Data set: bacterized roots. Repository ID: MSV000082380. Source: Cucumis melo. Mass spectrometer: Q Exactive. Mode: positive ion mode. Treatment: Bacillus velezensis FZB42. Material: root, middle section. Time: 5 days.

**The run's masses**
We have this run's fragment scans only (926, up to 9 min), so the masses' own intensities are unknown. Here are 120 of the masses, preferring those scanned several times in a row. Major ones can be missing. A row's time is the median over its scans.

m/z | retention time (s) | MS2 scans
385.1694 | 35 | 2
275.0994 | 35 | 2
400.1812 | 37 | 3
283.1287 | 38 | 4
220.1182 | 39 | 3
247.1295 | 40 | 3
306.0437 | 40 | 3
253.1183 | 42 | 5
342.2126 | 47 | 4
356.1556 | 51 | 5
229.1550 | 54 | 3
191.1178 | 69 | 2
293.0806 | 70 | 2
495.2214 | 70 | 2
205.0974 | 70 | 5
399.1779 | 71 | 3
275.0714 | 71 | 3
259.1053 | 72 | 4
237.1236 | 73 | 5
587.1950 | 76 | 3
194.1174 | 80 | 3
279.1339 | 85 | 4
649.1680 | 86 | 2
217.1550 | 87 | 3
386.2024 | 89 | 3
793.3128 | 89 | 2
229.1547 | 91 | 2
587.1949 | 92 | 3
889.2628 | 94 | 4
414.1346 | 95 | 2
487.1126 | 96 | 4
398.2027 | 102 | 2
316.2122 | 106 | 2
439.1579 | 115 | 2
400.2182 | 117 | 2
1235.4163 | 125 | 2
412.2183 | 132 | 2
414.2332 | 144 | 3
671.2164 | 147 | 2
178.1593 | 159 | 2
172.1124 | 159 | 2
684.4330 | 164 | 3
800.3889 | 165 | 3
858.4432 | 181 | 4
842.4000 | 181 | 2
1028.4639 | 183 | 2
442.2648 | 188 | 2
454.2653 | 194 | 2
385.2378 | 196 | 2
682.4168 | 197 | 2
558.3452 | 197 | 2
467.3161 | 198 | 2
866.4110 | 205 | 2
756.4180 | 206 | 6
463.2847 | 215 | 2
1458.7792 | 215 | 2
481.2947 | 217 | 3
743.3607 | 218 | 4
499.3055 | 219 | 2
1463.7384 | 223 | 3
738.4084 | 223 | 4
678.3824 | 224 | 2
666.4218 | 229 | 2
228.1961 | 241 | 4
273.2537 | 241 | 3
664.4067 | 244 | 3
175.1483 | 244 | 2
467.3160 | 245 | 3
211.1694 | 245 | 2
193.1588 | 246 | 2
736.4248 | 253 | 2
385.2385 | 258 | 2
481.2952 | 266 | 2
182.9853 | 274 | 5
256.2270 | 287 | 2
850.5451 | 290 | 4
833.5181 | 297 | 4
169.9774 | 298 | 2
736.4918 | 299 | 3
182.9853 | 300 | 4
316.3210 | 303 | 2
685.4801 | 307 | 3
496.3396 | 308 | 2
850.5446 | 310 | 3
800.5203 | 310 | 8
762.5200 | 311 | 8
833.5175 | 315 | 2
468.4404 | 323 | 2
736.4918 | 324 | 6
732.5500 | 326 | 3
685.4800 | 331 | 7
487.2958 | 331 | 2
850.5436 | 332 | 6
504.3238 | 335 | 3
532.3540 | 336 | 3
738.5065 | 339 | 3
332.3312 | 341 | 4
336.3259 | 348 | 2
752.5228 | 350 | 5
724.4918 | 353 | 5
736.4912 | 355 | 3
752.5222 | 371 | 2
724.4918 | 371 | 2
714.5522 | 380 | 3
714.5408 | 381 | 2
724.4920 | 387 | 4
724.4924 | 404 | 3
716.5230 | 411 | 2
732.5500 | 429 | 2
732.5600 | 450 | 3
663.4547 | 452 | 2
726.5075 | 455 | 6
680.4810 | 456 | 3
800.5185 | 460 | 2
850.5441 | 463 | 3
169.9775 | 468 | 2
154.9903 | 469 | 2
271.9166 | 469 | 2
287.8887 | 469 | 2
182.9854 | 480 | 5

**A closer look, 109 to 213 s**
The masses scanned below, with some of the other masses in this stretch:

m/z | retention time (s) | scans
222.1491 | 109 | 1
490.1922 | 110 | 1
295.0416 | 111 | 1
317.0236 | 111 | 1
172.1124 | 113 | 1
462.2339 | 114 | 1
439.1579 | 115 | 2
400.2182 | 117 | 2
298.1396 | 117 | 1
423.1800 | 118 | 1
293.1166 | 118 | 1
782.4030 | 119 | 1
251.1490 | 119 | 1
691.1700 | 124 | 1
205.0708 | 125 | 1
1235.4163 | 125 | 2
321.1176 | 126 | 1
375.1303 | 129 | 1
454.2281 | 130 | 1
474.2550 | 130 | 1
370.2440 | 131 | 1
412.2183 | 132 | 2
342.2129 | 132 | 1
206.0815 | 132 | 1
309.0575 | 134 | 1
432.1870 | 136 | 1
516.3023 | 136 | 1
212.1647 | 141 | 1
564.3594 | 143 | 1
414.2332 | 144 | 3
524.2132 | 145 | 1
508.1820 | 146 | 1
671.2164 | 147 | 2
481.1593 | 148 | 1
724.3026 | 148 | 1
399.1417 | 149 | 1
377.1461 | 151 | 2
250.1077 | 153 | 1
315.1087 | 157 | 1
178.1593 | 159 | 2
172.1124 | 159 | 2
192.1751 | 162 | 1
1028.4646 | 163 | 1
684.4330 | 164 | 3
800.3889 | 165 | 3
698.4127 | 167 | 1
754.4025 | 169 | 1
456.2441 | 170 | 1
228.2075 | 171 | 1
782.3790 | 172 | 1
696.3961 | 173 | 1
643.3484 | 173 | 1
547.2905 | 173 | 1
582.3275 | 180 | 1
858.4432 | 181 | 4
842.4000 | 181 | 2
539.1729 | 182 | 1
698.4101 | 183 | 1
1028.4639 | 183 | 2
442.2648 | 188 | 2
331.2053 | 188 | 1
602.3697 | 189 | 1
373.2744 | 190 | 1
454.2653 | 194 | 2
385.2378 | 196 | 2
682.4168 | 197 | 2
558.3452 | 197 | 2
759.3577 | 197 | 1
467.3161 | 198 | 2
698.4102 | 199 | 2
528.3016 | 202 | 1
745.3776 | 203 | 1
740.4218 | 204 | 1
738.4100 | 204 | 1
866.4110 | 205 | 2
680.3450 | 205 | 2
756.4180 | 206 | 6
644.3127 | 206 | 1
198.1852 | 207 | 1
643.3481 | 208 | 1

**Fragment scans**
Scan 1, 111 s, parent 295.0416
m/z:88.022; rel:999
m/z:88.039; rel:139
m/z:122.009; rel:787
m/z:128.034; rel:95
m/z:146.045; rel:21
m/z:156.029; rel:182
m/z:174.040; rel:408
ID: Ion formula probably C9H15N2O5S2+. Another ion of the same compound would help confirm this. Confidence 0.72.
Peak assignments: m/z 156.029 C6H6NO4+; m/z 128.034 C5H6NO3+; m/z 88.039 C3H6NO2+; m/z 88.022 C3H6NS+

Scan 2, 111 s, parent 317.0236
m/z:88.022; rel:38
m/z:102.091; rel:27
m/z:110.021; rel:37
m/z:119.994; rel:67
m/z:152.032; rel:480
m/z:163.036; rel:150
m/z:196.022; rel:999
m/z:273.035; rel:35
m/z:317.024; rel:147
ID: Ion formula probably C9H14N2NaO5S2+. Confidence 0.73. Likely class: Carboxylic acids and derivatives.
Peak assignments: m/z 317.024 C9H14N2NaO5S2+ precursor; m/z 152.032 C5H7NNaO3+; m/z 119.994 C3H6NS2+

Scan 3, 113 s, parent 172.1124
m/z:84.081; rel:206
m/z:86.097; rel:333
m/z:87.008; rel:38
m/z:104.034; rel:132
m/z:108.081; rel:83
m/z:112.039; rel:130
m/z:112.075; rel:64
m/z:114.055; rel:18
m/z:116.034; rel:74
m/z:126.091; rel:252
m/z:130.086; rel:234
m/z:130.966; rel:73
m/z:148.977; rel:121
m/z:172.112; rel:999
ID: Likely inorganic or metal-containing ion. This scan alone may not settle the call. Confidence 0.78.

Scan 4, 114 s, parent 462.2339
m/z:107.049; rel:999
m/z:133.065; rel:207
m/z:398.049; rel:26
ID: Ion formula probably C21H36NO10+. This scan alone may not settle the call. Confidence 0.79.
Peak assignments: m/z 133.065 C9H9O+; m/z 107.049 C7H7O+

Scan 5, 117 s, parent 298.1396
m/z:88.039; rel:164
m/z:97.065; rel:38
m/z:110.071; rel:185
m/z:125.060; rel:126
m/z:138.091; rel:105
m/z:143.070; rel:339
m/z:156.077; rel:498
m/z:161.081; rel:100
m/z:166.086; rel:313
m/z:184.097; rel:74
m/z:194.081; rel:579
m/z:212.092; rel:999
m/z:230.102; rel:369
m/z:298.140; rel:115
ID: Ion C13H20N3O5+; neutral C13H19N3O5, RDBE 6; structure open.
Peak assignments: m/z 298.140 C13H20N3O5+ precursor; m/z 230.102 C10H16NO5+; m/z 212.092 C10H14NO4+; m/z 194.081 C10H12NO3+; m/z 184.097 C9H14NO3+; m/z 166.086 C9H12NO2+; m/z 161.081 C7H13O4+; m/z 156.077 C6H10N3O2+; m/z 143.070 C7H11O3+; m/z 138.091 C8H12NO+; m/z 125.060 C7H9O2+; m/z 110.071 C5H8N3+; m/z 88.039 C3H6NO2+

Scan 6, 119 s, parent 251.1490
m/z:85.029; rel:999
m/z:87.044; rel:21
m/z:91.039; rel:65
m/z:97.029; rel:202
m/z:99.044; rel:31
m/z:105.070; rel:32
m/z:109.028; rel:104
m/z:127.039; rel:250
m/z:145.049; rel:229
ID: Ion C11H23O6+, likely [M+H]+ of C11H22O6; structure open. Confidence 0.99.
Peak assignments: m/z 127.039 C6H7O3+; m/z 109.028 C6H5O2+; m/z 97.029 C5H5O2+; m/z 91.039 C3H7O3+; m/z 85.029 C4H5O2+

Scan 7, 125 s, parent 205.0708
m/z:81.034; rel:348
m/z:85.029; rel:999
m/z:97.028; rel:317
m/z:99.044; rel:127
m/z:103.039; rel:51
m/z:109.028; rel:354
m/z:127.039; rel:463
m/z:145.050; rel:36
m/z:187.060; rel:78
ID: Composition C8H13O6+; not identified further. Confidence 1.00.
Peak assignments: m/z 187.060 C8H11O5+; m/z 127.039 C6H7O3+; m/z 109.028 C6H5O2+; m/z 103.039 C4H7O3+; m/z 99.044 C5H7O2+; m/z 97.028 C5H5O2+; m/z 85.029 C4H5O2+; m/z 81.034 C5H5O+

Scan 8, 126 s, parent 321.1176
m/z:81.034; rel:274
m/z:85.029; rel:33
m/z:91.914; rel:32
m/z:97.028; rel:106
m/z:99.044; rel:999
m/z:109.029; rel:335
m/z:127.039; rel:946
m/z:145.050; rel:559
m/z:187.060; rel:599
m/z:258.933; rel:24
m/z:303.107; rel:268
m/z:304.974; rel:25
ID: Ion formula probably C13H21O9+. Confidence 0.69.
Peak assignments: m/z 303.107 C13H19O8+; m/z 187.060 C8H11O5+; m/z 145.050 C6H9O4+; m/z 127.039 C6H7O3+; m/z 109.029 C6H5O2+; m/z 99.044 C5H7O2+; m/z 97.028 C5H5O2+; m/z 81.034 C5H5O+

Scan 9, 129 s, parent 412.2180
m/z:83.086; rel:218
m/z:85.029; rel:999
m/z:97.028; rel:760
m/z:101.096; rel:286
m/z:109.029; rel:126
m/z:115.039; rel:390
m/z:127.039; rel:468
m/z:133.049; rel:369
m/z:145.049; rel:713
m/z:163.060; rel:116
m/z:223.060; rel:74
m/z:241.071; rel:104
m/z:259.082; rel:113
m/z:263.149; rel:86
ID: [M+NH4]+, C17H30O10, C1(OCCC=CCC)OC(COC2OCC(O)C(O)C2O)C(O)C(O)C1O, 3-Hexenylvicianoside [level 2] A positional isomer or stereoisomer could give the same spectrum.
Peak assignments: m/z 263.149 C12H23O6+; m/z 223.060 C11H11O5+; m/z 163.060 C6H11O5+; m/z 145.049 C6H9O4+; m/z 133.049 C5H9O4+; m/z 127.039 C6H7O3+; m/z 115.039 C5H7O3+; m/z 109.029 C6H5O2+; m/z 101.096 C6H13O+; m/z 97.028 C5H5O2+; m/z 85.029 C4H5O2+; m/z 83.086 C6H11+

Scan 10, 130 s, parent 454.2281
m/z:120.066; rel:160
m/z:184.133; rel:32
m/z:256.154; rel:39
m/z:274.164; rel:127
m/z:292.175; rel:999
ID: Composition C19H36NO11+; not identified further. Confidence 0.93.
Peak assignments: m/z 292.175 C13H26NO6+; m/z 120.066 C4H10NO3+

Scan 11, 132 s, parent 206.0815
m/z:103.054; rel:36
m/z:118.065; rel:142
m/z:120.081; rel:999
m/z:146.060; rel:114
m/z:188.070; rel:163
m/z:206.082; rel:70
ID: Composition C11H12NO3+; not identified further. May be an in-source fragment. Confidence 1.00.
Peak assignments: m/z 206.082 C11H12NO3+ precursor; m/z 188.070 C11H10NO2+; m/z 146.060 C9H8NO+; m/z 120.081 C8H10N+; m/z 118.065 C8H8N+

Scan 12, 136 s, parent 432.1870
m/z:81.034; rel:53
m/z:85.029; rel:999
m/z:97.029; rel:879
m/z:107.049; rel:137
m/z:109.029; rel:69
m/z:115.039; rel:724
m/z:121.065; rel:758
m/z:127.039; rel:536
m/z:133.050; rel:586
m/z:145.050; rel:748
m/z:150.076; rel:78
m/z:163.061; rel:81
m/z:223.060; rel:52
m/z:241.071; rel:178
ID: Ion C19H30NO10+, likely [M+NH4]+ of C19H26O10; structure open. Confidence 1.00.
Peak assignments: m/z 241.071 C11H13O6+; m/z 223.060 C11H11O5+; m/z 163.061 C6H11O5+; m/z 150.076 C5H12NO4+; m/z 145.050 C6H9O4+; m/z 133.050 C5H9O4+; m/z 127.039 C6H7O3+; m/z 121.065 C8H9O+; m/z 115.039 C5H7O3+; m/z 109.029 C6H5O2+; m/z 107.049 C7H7O+; m/z 97.029 C5H5O2+; m/z 85.029 C4H5O2+; m/z 81.034 C5H5O+
Chance of each structure for C19H26O10 [M+NH4]+: Ptelatoside A, C=Cc1ccc(OC2OC(COC3OCC(O)C(O)C3O)C(O)C(O)C2O)cc1 0.18; C=Cc1ccc(OC2OC(COC3OCC(O)(CO)C3O)C(O)C(O)C2O)cc1 0.10; none of these 0.72

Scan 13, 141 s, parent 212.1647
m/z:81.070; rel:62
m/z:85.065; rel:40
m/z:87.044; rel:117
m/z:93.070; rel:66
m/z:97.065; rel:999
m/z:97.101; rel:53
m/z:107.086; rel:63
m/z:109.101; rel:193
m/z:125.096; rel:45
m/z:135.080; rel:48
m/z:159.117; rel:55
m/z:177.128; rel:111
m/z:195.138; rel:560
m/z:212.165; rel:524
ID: Composition C12H22NO2+; not identified further. Confidence 0.99.
Peak assignments: m/z 212.165 C12H22NO2+ precursor; m/z 195.138 C12H19O2+; m/z 177.128 C12H17O+; m/z 159.117 C12H15+; m/z 135.080 C9H11O+; m/z 125.096 C8H13O+; m/z 109.101 C8H13+; m/z 107.086 C8H11+; m/z 97.101 C7H13+; m/z 97.065 C6H9O+; m/z 93.070 C7H9+; m/z 87.044 C4H7O2+; m/z 81.070 C6H9+

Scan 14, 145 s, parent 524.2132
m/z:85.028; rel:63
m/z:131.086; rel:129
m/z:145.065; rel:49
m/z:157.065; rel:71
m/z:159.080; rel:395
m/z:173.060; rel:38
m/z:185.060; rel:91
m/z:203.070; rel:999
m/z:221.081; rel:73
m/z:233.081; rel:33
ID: Ion C25H34NO11+, likely [M+NH4]+ of C25H30O11; structure open. Confidence 0.99.
Peak assignments: m/z 221.081 C12H13O4+; m/z 203.070 C12H11O3+; m/z 185.060 C12H9O2+; m/z 159.080 C11H11O+; m/z 157.065 C11H9O+; m/z 145.065 C10H9O+; m/z 131.086 C10H11+; m/z 85.028 C4H5O2+

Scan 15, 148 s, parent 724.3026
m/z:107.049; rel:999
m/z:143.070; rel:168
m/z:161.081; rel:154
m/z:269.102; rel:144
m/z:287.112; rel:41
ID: Formula C31H46O18 ([M+NH4]+), rings plus double bonds: 9. No structure assigned.
Peak assignments: m/z 287.112 C13H19O7+; m/z 269.102 C13H17O6+; m/z 161.081 C7H13O4+; m/z 143.070 C7H11O3+; m/z 107.049 C7H7O+

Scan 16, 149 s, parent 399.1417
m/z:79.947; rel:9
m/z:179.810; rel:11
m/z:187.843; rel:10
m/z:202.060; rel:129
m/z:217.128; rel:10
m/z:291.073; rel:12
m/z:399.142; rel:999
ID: Ion C20H24NaO7+, likely [M+Na]+ of C20H24O7; structure open. Confidence 0.95.
Peak assignments: m/z 399.142 C20H24NaO7+ precursor; m/z 202.060 C10H11NaO3+•
Chance of each structure for C20H24O7 [M+Na]+: COc1cc(C(O)C(CO)Oc2ccc(C=CCO)cc2OC)ccc1O 0.42; none of these 0.58

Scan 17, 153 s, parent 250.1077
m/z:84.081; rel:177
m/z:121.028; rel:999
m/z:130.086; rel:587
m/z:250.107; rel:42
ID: Ion C13H16NO4+, likely [M+H]+ of C13H15NO4; structure open. Confidence 0.98.
Peak assignments: m/z 250.107 C13H16NO4+ precursor; m/z 130.086 C6H12NO2+; m/z 121.028 C7H5O2+; m/z 84.081 C5H10N+
Chance of each structure for C13H15NO4 [M+H]+: 1-(4-hydroxybenzoyl)piperidine-2-carboxylic acid, O=C(O)C1CCCCN1C(=O)c1ccc(O)cc1 0.12; 1-(4-hydroxybenzoyl)-2-methylpyrrolidine-2-carboxylic acid, CC1(C(=O)O)CCCN1C(=O)c1ccc(O)cc1 0.05; none of these 0.83

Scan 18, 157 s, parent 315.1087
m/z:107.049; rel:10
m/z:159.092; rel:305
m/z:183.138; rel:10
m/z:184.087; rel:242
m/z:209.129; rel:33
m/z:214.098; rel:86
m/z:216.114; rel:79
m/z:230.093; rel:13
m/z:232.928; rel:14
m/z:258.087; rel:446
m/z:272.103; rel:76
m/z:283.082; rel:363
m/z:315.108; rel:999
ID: Ion C15H15N4O4+, likely [M+H]+ of C15H14N4O4; structure open. Confidence 0.97.
Peak assignments: m/z 315.108 C15H15N4O4+ precursor; m/z 283.082 C14H11N4O3+; m/z 272.103 C14H14N3O3+; m/z 258.087 C13H12N3O3+; m/z 216.114 C12H14N3O+; m/z 214.098 C12H12N3O+; m/z 184.087 C11H10N3+; m/z 159.092 C10H11N2+

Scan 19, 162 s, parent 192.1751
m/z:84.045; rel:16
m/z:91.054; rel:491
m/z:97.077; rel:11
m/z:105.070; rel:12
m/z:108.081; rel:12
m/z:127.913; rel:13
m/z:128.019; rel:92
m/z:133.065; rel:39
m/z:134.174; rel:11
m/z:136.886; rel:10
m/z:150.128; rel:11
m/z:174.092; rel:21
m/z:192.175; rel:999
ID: Composition C13H22N+; not identified further. Confidence 1.00.
Peak assignments: m/z 192.175 C13H22N+ precursor; m/z 91.054 C7H7+

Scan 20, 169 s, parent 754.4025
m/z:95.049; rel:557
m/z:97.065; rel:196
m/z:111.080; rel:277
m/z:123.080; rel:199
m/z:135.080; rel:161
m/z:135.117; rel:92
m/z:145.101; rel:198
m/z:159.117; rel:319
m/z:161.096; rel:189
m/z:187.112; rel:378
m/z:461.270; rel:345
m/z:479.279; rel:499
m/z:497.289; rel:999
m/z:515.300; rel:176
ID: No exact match. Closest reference: Cucurbitacin B 2-O-beta-D-glucoside, CC(=O)OC(C)(C)C=CC(=O)C(C)(O)C1C(O)CC2(C)C3CC=C4C(CC(OC5OC(CO)C(O)C(O)C5O)C(=O)C4(C)C)C3(C)C(=O)CC12C ([M+NH4]+ 738.4059), shifted by +15.9949 (+O). That gives C38H56O14 ([M+NH4]+). The link is tentative.
Peak assignments: m/z 515.300 C30H43O7+; m/z 497.289 C30H41O6+; m/z 187.112 C13H15O+; m/z 161.096 C11H13O+; m/z 159.117 C12H15+; m/z 145.101 C11H13+; m/z 135.080 C9H11O+; m/z 123.080 C8H11O+; m/z 111.080 C7H11O+; m/z 97.065 C6H9O+; m/z 95.049 C6H7O+

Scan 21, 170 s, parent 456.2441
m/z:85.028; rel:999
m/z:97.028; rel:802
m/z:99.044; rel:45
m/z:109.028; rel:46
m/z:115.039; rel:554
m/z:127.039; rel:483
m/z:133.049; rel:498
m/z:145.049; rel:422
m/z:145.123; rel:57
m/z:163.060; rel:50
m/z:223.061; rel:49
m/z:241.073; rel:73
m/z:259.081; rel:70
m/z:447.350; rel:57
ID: Ion C19H38NO11+, likely [M+NH4]+ of C19H34O11; structure open. Confidence 0.98.
Peak assignments: m/z 223.061 C11H11O5+; m/z 163.060 C6H11O5+; m/z 145.123 C8H17O2+; m/z 145.049 C6H9O4+; m/z 133.049 C5H9O4+; m/z 127.039 C6H7O3+; m/z 115.039 C5H7O3+; m/z 109.028 C6H5O2+; m/z 99.044 C5H7O2+; m/z 97.028 C5H5O2+; m/z 85.028 C4H5O2+

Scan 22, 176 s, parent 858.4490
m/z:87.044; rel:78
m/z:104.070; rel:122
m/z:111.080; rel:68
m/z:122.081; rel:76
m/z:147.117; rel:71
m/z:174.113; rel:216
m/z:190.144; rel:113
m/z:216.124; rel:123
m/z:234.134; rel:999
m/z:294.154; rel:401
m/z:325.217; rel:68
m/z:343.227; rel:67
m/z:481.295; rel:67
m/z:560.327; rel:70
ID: Composition C42H68NO17+; not identified further. Confidence 0.92.
Peak assignments: m/z 560.327 C24H50NO13+; m/z 481.295 C30H41O5+; m/z 343.227 C22H31O3+; m/z 325.217 C22H29O2+; m/z 294.154 C12H24NO7+; m/z 234.134 C10H20NO5+; m/z 216.124 C10H18NO4+; m/z 190.144 C9H20NO3+; m/z 174.113 C8H16NO3+; m/z 147.117 C11H15+; m/z 122.081 C4H12NO3+; m/z 111.080 C7H11O+; m/z 104.070 C4H10NO2+; m/z 87.044 C4H7O2+

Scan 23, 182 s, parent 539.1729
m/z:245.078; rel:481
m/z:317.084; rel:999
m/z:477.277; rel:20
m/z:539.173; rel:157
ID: Ion C23H32NaO13+, likely [M+Na]+ of C23H32O13; structure open. Confidence 0.99.
Peak assignments: m/z 539.173 C23H32NaO13+ precursor; m/z 317.084 C11H18NaO9+; m/z 245.078 C12H14NaO4+

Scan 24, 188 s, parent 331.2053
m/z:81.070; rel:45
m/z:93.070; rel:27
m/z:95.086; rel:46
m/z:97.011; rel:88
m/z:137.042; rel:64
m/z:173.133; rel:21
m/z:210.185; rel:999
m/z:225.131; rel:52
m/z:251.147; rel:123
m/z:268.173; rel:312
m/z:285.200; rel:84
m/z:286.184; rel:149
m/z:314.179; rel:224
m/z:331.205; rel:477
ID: Composition C16H31N2O3S+; not identified further. Confidence 0.96.
Peak assignments: m/z 331.205 C16H31N2O3S+ precursor; m/z 314.179 C16H28NO3S+; m/z 286.184 C15H28NO2S+; m/z 285.200 C15H29N2OS+; m/z 268.173 C15H26NOS+; m/z 251.147 C15H23OS+; m/z 225.131 C13H21OS+; m/z 210.185 C13H24NO+; m/z 137.042 C8H9S+; m/z 97.011 C5H5S+; m/z 95.086 C7H11+; m/z 81.070 C6H9+

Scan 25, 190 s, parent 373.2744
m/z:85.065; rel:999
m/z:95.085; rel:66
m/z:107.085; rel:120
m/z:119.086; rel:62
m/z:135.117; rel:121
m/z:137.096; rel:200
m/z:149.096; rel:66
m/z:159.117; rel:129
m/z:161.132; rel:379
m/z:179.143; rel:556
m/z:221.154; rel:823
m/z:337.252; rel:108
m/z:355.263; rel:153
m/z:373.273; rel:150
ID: Composition C24H37O3+; not identified further. Confidence 0.99. Likely class: Steroids and steroid derivatives.
Peak assignments: m/z 373.273 C24H37O3+ precursor; m/z 355.263 C24H35O2+; m/z 337.252 C24H33O+; m/z 221.154 C14H21O2+; m/z 179.143 C12H19O+; m/z 161.132 C12H17+; m/z 159.117 C12H15+; m/z 149.096 C10H13O+; m/z 137.096 C9H13O+; m/z 135.117 C10H15+; m/z 119.086 C9H11+; m/z 107.085 C8H11+; m/z 95.085 C7H11+; m/z 85.065 C5H9O+

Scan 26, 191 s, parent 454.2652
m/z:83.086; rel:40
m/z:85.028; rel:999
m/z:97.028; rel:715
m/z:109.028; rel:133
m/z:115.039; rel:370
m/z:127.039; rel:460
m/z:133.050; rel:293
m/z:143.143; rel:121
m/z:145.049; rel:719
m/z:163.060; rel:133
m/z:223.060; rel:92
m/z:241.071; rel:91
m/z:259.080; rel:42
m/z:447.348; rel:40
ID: Ion C20H40NO10+, likely [M+NH4]+ of C20H36O10; structure open. Confidence 0.99.
Peak assignments: m/z 241.071 C11H13O6+; m/z 223.060 C11H11O5+; m/z 163.060 C6H11O5+; m/z 145.049 C6H9O4+; m/z 143.143 C9H19O+; m/z 133.050 C5H9O4+; m/z 127.039 C6H7O3+; m/z 115.039 C5H7O3+; m/z 109.028 C6H5O2+; m/z 97.028 C5H5O2+; m/z 85.028 C4H5O2+; m/z 83.086 C6H11+

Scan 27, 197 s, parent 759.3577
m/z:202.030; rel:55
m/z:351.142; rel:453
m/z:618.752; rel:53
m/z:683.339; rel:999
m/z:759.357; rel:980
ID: Ion C38H56NaO14+, likely [M+Na]+ of C38H56O14; structure open. Confidence 0.97.
Peak assignments: m/z 759.357 C38H56NaO14+ precursor; m/z 683.339 C36H52NaO11+; m/z 351.142 C16H24NaO7+

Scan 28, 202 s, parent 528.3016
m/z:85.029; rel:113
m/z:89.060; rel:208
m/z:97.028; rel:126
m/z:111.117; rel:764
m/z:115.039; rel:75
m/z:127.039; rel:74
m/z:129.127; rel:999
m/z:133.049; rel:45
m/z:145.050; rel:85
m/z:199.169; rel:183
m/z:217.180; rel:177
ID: Ion C23H46NO12+, likely [M+NH4]+ of C23H42O12; structure open. Confidence 0.97. Likely class: Fatty Acyls.
Peak assignments: m/z 217.180 C12H25O3+; m/z 199.169 C12H23O2+; m/z 145.050 C6H9O4+; m/z 133.049 C5H9O4+; m/z 129.127 C8H17O+; m/z 127.039 C6H7O3+; m/z 115.039 C5H7O3+; m/z 111.117 C8H15+; m/z 97.028 C5H5O2+; m/z 89.060 C4H9O2+; m/z 85.029 C4H5O2+

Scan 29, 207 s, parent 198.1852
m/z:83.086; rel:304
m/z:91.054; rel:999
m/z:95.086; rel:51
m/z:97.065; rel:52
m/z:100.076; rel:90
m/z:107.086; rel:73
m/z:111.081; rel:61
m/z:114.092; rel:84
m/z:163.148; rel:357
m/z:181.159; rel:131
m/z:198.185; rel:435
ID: Composition C12H24NO+; not identified further. Confidence 0.99.
Peak assignments: m/z 198.185 C12H24NO+ precursor; m/z 181.159 C12H21O+; m/z 163.148 C12H19+; m/z 114.092 C6H12NO+; m/z 111.081 C7H11O+; m/z 107.086 C8H11+; m/z 100.076 C5H10NO+; m/z 97.065 C6H9O+; m/z 95.086 C7H11+; m/z 91.054 C7H7+; m/z 83.086 C6H11+

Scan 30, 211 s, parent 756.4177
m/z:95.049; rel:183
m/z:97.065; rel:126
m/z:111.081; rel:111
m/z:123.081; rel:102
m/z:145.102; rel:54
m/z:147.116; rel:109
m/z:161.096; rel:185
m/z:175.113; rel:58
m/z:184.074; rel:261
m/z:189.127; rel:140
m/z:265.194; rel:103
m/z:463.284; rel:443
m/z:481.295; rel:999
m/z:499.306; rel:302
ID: Ion C38H62NO14+, likely [M+NH4]+ of C38H58O14; structure open.

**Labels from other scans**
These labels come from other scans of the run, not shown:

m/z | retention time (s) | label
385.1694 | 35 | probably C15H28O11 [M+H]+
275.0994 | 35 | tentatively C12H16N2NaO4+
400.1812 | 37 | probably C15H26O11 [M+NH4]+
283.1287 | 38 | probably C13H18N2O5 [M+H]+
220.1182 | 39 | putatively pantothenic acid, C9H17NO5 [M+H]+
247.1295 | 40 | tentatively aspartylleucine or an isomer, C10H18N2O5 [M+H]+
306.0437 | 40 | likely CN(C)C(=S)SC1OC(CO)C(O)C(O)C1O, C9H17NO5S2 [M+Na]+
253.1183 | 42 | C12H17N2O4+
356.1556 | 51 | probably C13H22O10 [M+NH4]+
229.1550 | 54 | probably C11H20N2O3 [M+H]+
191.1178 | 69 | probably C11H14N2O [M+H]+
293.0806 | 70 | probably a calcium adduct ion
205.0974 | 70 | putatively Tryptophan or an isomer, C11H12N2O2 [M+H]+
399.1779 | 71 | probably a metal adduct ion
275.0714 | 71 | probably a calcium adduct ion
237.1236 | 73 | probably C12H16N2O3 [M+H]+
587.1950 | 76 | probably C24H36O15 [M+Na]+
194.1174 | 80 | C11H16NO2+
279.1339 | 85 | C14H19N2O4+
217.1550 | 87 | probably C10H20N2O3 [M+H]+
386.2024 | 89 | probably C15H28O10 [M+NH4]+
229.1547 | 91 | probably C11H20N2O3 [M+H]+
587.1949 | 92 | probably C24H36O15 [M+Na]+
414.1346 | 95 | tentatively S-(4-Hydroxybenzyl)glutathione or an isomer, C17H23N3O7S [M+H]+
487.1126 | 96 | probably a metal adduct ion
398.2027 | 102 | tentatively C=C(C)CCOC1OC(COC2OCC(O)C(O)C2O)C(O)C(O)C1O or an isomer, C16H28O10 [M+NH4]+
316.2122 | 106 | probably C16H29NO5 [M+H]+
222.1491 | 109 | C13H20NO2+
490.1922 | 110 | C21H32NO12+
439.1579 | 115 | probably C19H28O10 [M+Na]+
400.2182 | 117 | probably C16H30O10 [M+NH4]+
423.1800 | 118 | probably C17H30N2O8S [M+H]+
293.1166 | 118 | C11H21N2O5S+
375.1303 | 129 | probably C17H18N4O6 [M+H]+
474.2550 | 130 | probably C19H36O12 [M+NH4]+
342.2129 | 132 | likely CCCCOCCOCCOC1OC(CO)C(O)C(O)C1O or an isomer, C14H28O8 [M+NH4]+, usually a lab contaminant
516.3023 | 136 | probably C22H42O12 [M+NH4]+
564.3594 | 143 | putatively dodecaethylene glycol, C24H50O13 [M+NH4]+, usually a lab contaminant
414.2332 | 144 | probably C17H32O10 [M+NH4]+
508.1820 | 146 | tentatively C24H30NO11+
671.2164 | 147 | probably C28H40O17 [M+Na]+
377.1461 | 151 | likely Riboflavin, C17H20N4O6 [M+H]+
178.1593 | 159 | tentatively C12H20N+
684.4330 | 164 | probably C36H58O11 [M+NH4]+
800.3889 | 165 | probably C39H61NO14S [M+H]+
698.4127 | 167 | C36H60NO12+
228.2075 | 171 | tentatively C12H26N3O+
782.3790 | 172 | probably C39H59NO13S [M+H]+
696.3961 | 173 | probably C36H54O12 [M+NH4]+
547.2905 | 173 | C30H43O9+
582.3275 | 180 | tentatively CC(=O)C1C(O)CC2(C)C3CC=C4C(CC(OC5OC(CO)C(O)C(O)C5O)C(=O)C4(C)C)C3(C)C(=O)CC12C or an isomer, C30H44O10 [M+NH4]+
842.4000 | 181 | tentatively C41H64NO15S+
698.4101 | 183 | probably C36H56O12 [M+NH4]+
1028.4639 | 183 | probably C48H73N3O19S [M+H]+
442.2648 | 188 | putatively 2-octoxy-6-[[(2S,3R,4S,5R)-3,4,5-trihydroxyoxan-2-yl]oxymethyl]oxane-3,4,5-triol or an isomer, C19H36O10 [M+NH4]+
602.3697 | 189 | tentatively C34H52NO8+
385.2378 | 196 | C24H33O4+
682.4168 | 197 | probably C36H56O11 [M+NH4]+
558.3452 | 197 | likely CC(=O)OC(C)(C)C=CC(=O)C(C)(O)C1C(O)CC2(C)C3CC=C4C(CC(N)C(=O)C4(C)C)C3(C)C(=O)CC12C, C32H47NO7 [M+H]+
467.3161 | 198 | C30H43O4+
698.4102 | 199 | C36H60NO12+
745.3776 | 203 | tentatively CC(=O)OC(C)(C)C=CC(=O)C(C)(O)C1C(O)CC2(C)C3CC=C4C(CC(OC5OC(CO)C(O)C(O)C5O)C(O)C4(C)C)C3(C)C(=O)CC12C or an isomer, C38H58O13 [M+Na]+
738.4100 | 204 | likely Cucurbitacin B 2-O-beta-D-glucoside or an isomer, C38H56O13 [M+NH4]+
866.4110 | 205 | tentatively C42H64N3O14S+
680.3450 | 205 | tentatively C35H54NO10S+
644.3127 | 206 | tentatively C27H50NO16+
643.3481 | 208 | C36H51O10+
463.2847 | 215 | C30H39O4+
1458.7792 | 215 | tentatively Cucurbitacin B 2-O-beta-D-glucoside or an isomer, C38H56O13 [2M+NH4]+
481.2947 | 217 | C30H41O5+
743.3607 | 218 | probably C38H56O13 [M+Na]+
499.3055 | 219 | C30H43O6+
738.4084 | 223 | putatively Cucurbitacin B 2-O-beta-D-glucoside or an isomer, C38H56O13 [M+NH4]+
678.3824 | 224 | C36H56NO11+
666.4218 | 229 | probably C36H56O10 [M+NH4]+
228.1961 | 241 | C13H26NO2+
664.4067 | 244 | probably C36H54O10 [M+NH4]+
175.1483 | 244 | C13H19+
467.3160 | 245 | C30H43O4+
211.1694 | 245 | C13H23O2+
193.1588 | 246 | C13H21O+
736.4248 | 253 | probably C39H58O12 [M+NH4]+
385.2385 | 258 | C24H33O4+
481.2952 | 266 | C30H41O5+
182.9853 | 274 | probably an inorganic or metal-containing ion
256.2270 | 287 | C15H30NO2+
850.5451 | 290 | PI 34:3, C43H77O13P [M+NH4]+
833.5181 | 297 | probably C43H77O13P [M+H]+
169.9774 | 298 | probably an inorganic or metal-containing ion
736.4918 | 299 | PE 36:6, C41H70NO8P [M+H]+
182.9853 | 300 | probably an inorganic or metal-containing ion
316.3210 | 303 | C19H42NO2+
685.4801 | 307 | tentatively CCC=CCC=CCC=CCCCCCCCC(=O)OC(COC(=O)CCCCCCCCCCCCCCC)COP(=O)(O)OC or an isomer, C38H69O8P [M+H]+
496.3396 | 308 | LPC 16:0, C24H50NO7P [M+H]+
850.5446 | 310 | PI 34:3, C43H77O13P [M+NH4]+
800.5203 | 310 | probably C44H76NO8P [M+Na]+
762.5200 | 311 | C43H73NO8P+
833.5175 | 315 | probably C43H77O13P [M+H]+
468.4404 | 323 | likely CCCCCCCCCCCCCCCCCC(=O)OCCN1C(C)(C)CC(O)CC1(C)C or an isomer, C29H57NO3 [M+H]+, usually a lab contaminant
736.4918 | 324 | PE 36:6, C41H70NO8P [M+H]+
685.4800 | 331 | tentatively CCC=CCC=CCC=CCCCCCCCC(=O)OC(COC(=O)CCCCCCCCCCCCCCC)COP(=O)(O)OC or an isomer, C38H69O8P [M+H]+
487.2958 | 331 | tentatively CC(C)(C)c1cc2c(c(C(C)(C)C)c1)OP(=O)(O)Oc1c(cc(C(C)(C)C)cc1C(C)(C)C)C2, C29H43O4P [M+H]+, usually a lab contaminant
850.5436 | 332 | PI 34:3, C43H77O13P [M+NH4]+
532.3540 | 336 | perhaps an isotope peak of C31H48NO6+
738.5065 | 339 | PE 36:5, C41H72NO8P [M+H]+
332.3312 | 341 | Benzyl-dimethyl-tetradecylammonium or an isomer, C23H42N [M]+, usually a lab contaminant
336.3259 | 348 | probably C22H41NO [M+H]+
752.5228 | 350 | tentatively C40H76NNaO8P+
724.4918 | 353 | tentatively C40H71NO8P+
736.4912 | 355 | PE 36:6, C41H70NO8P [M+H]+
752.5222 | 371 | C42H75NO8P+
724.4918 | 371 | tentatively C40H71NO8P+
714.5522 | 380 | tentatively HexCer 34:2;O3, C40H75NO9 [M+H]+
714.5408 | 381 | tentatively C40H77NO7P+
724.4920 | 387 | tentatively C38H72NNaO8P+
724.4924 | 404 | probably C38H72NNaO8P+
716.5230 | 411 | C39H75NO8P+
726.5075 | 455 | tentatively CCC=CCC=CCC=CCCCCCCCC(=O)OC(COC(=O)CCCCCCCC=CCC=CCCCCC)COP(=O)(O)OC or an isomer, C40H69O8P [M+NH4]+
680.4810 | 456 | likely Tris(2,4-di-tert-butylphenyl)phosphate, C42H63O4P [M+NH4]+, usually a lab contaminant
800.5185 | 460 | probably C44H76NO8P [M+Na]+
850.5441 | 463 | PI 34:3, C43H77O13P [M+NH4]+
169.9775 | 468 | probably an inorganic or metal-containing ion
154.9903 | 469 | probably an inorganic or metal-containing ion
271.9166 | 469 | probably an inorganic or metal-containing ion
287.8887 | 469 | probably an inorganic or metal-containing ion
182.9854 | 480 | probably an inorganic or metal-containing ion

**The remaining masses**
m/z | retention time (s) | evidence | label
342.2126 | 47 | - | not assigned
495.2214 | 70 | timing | probably [2M+Na]+ of the molecule that gives 237.1236 (C12H16N2O3)
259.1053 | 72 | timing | probably [M+Na]+ of the molecule that gives 237.1236 (C12H16N2O3)
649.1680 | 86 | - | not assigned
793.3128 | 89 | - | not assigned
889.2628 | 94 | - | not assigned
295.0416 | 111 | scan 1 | tentatively C9H15N2O5S2+
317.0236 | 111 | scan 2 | tentatively C9H14N2NaO5S2+
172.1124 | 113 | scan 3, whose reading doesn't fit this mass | not assigned
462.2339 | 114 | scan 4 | tentatively C21H36NO10+
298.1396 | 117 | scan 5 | C13H20N3O5+
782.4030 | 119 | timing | probably [2M+NH4]+ of the molecule that gives 400.2182 (C16H30O10)
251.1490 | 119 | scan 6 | probably C11H22O6 [M+H]+
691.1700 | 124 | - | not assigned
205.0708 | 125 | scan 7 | C8H13O6+
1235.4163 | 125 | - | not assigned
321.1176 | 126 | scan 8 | tentatively C13H21O9+
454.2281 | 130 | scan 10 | C19H36NO11+
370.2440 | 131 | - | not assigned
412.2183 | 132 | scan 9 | putatively 3-Hexenylvicianoside or an isomer, C17H30O10 [M+NH4]+
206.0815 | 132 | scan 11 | C11H12NO3+
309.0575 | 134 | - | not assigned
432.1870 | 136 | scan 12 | probably C19H26O10 [M+NH4]+
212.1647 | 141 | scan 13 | C12H22NO2+
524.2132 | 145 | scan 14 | probably C25H30O11 [M+NH4]+
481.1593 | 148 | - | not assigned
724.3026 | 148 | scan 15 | probably C31H46O18 [M+NH4]+
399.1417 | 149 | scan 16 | probably C20H24O7 [M+Na]+
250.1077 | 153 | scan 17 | probably C13H15NO4 [M+H]+
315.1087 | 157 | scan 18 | probably C15H14N4O4 [M+H]+
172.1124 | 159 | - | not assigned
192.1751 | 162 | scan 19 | C13H22N+
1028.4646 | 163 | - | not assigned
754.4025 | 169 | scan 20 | probably C38H56O14 [M+NH4]+
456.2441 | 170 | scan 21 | probably C19H34O11 [M+NH4]+
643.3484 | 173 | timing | probably [M+H-2H2O]+ of the molecule that gives 696.3961 (C36H54O12)
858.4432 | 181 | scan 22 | C42H68NO17+
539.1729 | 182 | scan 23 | probably C23H32O13 [M+Na]+
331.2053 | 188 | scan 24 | C16H31N2O3S+
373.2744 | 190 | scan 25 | C24H37O3+
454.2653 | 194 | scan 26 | probably C20H36O10 [M+NH4]+
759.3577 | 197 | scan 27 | probably C38H56O14 [M+Na]+
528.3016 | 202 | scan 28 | probably C23H42O12 [M+NH4]+
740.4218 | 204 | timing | probably [M+NH4]+ of the molecule that gives 745.3776 (C38H58O13)
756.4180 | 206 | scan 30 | probably C38H58O14 [M+NH4]+
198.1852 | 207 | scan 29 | C12H24NO+
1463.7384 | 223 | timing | probably [2M+Na]+ of the molecule that gives 738.4084 (putatively Cucurbitacin B 2-O-beta-D-glucoside or an isomer)
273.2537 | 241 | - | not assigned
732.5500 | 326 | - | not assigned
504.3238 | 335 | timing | probably [M+NH4]+ of the molecule that gives 487.2958 (C29H43O4P), usually a lab contaminant
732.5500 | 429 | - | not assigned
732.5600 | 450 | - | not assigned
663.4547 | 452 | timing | probably [M+H]+ of the molecule that gives 680.4810 (likely Tris(2,4-di-tert-butylphenyl)phosphate), usually a lab contaminant

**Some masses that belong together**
- At 73 s, 3 masses probably come from one molecule, C12H16N2O3: 237.1236 [M+H]+, 259.1053 [M+Na]+ and 495.2214 [2M+Na]+.
- At 117 s, 2 masses probably come from one molecule, C16H30O10: 400.2182 [M+NH4]+ and 782.4030 [2M+NH4]+.
- At 173 s, 2 masses probably come from one molecule, C36H54O12: 696.3961 [M+NH4]+ and 643.3484 [M+H-2H2O]+.
- At 203 s, 2 masses probably come from one molecule, tentatively CC(=O)OC(C)(C)C=CC(=O)C(C)(O)C1C(O)CC2(C)C3CC=C4C(CC(OC5OC(CO)C(O)C(O)C5O)C(O)C4(C)C)C3(C)C(=O)CC12C or an isomer (C38H58O13): 745.3776 [M+Na]+ and 740.4218 [M+NH4]+.
- At 223 s, 2 masses probably come from one molecule, putatively Cucurbitacin B 2-O-beta-D-glucoside or an isomer (C38H56O13): 738.4084 [M+NH4]+ and 1463.7384 [2M+Na]+.
- At 331 s, 2 masses probably come from one molecule, tentatively CC(C)(C)c1cc2c(c(C(C)(C)C)c1)OP(=O)(O)Oc1c(cc(C(C)(C)C)cc1C(C)(C)C)C2 (C29H43O4P), usually a lab contaminant: 487.2958 [M+H]+ and 504.3238 [M+NH4]+.
- At 456 s, 2 masses probably come from one molecule, likely Tris(2,4-di-tert-butylphenyl)phosphate (C42H63O4P), usually a lab contaminant: 680.4810 [M+NH4]+ and 663.4547 [M+H]+.